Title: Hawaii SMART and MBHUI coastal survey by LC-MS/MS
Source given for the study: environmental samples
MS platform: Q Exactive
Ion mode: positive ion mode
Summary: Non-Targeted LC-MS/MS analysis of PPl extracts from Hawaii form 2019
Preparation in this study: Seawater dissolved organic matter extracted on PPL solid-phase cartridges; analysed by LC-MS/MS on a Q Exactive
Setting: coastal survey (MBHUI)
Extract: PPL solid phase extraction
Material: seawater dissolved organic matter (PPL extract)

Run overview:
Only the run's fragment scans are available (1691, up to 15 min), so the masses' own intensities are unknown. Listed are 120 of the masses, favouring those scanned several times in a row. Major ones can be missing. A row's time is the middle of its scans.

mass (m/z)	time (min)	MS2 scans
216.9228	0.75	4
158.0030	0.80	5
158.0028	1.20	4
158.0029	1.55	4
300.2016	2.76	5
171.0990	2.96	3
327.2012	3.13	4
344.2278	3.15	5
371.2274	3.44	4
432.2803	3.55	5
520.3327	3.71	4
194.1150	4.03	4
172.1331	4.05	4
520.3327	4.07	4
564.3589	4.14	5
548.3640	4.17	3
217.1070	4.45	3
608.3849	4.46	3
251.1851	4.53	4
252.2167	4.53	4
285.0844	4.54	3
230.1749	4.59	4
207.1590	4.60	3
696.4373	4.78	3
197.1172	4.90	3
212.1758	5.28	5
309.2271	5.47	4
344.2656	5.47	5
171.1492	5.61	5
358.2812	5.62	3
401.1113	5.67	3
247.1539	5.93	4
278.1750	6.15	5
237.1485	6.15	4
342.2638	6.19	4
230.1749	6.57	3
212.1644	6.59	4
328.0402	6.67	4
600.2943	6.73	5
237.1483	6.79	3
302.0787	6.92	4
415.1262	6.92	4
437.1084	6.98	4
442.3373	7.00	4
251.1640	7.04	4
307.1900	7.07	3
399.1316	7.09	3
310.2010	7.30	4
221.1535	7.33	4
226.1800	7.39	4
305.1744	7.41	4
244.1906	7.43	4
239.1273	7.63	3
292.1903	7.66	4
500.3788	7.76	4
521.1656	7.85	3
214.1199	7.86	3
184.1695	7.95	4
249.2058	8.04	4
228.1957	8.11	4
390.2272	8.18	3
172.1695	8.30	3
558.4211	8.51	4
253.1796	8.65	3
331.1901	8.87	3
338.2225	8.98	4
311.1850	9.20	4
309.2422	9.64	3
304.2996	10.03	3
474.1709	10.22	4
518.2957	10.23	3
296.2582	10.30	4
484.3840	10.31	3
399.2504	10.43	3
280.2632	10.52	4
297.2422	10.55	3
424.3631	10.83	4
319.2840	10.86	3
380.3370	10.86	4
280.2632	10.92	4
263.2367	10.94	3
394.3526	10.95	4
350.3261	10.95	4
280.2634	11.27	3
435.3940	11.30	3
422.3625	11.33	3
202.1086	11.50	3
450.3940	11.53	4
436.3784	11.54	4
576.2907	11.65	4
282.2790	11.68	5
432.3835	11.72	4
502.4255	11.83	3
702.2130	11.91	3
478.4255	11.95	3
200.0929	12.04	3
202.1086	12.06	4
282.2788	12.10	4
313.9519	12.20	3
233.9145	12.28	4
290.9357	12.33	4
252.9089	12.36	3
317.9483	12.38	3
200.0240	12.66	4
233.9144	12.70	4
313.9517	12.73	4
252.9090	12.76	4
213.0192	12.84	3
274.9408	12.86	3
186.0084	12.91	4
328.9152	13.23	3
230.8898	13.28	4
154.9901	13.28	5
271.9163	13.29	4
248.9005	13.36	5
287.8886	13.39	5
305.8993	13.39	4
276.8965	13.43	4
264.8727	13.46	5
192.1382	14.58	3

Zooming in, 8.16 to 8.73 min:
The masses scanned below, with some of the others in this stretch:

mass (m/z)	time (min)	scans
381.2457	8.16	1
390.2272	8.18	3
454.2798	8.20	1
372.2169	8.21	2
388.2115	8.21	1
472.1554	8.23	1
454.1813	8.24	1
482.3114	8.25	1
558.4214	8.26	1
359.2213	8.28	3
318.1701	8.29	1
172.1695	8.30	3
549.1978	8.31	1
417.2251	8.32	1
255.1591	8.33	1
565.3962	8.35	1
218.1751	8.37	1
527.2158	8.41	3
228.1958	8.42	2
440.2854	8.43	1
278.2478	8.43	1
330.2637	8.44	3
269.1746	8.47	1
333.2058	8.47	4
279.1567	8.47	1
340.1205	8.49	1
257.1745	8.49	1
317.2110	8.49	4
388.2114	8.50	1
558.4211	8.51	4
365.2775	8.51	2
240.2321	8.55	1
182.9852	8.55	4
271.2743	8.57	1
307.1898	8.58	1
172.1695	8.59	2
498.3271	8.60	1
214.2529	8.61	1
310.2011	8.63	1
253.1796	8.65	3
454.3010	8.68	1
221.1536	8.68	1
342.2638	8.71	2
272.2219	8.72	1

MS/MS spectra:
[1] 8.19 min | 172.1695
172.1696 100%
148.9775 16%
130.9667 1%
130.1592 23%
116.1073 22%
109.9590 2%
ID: C10H22NO+; most likely C10H21NO as [M+H]+. No structure assigned.
Candidates for C10H21NO [M+H]+, with the chance of each: N,N-Dibutylacetamide, CCCCN(CCCC)C(C)=O (0.17) | not listed (0.83)

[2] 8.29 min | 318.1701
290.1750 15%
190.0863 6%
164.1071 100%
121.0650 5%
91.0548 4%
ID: The ion is C18H24NO4+.

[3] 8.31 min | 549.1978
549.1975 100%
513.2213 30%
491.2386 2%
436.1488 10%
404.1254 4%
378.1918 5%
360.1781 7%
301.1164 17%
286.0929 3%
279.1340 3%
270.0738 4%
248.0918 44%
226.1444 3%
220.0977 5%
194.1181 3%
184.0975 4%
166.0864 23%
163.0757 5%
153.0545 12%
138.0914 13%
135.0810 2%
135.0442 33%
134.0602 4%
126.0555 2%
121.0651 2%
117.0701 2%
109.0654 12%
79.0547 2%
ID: Small ions: 135.0810 C9H11O+, 126.0555 C6H8NO2+, 117.0701 C9H9+, 109.0654 C7H9O+, 79.0547 C6H7+.

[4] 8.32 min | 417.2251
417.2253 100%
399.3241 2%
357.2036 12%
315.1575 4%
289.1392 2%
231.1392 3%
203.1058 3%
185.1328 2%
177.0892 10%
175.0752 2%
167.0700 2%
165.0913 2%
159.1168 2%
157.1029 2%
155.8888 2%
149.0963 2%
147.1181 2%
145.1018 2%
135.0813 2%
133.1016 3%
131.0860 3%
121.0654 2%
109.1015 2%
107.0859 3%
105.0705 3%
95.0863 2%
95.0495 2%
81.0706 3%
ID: C22H34NaO6+; most likely C22H34O6 as [M+Na]+. No structure assigned.

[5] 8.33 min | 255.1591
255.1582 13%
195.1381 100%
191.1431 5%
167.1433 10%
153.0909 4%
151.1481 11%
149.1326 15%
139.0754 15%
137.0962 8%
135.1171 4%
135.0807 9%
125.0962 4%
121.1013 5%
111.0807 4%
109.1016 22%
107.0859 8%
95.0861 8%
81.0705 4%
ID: The ion is C14H23O4+.

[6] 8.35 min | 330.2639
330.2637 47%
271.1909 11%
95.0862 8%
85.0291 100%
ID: Level 3: CAR 11:0 | C18H35NO4 | [M+H]+. Branching and the place of the chain on the backbone are not determined.

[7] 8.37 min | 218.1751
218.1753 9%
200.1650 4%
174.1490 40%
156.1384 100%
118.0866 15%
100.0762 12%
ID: The ion is C11H24NO3+.

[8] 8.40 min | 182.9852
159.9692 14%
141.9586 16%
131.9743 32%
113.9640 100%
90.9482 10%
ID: Reads as inorganic or metal-containing ion.

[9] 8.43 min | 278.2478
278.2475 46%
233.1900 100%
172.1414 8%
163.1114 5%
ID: Ion formula probably C18H32NO+.

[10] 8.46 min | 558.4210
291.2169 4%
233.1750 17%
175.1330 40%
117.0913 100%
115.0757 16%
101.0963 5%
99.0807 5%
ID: Tentatively PPG (9), CC(O)COC(C)COC(C)COC(C)COC(C)COC(C)COC(C)COC(C)COC(C)CO (C27H56O10, [M+NH4]+).
Candidates for C27H56O10 [M+NH4]+, with the chance of each: PPG (9), CC(O)COC(C)COC(C)COC(C)COC(C)COC(C)COC(C)COC(C)COC(C)CO (0.67) | not listed (0.33)

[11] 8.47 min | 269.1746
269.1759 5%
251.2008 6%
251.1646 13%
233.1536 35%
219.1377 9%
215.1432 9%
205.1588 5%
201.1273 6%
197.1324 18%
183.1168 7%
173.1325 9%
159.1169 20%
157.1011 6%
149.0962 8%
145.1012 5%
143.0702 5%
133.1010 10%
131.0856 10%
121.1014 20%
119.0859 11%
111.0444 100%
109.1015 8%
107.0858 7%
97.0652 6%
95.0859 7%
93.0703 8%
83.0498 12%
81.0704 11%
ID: The ion is C15H25O4+. Possibly formed in the source.

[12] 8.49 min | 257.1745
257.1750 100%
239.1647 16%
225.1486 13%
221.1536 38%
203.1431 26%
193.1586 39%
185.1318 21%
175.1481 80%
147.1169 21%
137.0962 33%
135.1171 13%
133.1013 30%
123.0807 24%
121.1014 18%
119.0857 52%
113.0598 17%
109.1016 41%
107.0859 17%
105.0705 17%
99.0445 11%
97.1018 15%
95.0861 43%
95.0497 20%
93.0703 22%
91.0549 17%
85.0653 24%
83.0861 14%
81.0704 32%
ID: Tentatively the lipid FA 14:2;O2 (C14H24O4, [M+H]+).

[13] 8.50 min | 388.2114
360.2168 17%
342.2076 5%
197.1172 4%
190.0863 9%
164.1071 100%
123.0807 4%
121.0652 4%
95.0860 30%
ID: The ion is C22H30NO5+.

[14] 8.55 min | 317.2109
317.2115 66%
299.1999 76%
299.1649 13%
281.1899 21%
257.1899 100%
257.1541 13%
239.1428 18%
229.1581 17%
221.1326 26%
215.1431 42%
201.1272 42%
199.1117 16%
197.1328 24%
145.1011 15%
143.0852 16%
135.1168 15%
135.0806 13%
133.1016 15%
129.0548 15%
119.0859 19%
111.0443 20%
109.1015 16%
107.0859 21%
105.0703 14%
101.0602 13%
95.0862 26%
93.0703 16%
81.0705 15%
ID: The ion is C20H29O3+.

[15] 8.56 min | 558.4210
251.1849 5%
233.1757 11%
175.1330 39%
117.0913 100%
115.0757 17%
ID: Tentatively PPG (9), CC(O)COC(C)COC(C)COC(C)COC(C)COC(C)COC(C)COC(C)COC(C)CO (C27H56O10, [M+NH4]+).
Candidates for C27H56O10 [M+NH4]+, with the chance of each: PPG (9), CC(O)COC(C)COC(C)COC(C)COC(C)COC(C)COC(C)COC(C)COC(C)CO (0.67) | not listed (0.33)

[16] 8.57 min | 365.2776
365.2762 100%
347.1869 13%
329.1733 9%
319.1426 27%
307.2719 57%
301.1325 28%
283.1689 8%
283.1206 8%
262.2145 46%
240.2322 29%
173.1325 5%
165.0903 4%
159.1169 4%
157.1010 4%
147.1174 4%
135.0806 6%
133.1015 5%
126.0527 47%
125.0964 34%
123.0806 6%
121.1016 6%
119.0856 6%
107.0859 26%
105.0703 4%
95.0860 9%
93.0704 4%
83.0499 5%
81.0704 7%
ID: Small ions: 125.0964 C8H13O+, 123.0806 C8H11O+, 107.0859 C8H11+, 95.0860 C7H11+, 81.0704 C6H9+.

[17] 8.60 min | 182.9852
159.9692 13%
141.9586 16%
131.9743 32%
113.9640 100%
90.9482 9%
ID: Reads as inorganic or metal-containing ion.

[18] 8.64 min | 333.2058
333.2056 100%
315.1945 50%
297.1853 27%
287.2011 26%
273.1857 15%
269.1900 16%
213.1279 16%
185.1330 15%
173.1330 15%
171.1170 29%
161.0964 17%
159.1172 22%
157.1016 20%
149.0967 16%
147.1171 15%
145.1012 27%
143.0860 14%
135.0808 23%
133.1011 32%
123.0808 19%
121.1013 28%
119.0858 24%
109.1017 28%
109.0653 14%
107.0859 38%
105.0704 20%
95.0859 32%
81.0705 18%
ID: The ion is C20H29O4+.

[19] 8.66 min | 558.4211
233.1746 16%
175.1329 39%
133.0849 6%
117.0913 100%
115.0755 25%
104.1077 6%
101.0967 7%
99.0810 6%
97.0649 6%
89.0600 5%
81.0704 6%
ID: Tentatively PPG (9), CC(O)COC(C)COC(C)COC(C)COC(C)COC(C)COC(C)COC(C)COC(C)CO (C27H56O10, [M+NH4]+).
Candidates for C27H56O10 [M+NH4]+, with the chance of each: PPG (9), CC(O)COC(C)COC(C)COC(C)COC(C)COC(C)COC(C)COC(C)COC(C)CO (0.66) | not listed (0.34)

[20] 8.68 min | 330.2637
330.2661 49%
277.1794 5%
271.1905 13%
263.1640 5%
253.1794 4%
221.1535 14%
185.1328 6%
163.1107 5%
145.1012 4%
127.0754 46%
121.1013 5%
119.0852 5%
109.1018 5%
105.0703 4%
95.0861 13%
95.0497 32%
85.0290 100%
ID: Lipid: CAR 11:0 (C18H35NO4, [M+H]+).

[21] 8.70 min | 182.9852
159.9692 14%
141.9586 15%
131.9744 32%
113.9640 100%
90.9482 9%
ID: Reads as inorganic or metal-containing ion.

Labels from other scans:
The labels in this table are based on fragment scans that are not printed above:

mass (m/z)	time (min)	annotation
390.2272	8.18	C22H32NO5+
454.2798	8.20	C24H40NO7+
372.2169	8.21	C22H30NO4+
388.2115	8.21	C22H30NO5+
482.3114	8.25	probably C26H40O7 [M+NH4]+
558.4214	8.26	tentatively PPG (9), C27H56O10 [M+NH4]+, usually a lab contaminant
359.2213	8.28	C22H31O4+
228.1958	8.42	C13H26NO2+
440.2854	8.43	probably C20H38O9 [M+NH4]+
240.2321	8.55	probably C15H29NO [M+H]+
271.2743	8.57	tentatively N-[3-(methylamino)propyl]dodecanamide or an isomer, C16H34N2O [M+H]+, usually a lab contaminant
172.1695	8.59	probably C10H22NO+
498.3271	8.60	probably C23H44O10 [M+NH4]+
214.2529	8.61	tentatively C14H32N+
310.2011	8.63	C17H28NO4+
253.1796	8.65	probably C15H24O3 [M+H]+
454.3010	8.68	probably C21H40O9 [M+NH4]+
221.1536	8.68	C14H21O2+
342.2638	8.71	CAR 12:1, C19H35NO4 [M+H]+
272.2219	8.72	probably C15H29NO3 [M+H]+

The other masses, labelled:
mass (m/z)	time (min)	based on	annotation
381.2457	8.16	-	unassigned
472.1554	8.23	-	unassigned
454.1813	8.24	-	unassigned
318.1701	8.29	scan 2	C18H24NO4+
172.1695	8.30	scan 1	probably C10H21NO [M+H]+
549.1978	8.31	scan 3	unassigned
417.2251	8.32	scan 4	probably C22H34O6 [M+Na]+
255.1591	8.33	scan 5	C14H23O4+
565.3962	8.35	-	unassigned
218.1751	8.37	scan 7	C11H24NO3+
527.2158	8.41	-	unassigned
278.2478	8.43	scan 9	tentatively C18H32NO+
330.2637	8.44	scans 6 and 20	CAR 11:0, C18H35NO4 [M+H]+
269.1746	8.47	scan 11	C15H25O4+
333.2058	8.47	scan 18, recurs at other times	C20H29O4+ (perhaps background, or a peak's tail)
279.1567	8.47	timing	probably [M+Na]+ of the molecule that gives 257.1745 (tentatively FA 14:2;O2)
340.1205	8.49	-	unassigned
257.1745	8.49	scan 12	tentatively FA 14:2;O2, C14H24O4 [M+H]+
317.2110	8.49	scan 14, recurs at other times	C20H29O3+ (perhaps background, or a peak's tail)
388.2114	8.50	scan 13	C22H30NO5+
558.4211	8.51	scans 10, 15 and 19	tentatively PPG (9), C27H56O10 [M+NH4]+, usually a lab contaminant
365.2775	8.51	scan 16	unassigned
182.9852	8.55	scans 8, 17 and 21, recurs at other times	probably an inorganic or metal-containing ion (perhaps background, or a peak's tail)
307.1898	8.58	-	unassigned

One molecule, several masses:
- At 8.49 min, 2 masses probably come from one molecule, tentatively FA 14:2;O2 (C14H24O4): 257.1745 [M+H]+ and 279.1567 [M+Na]+.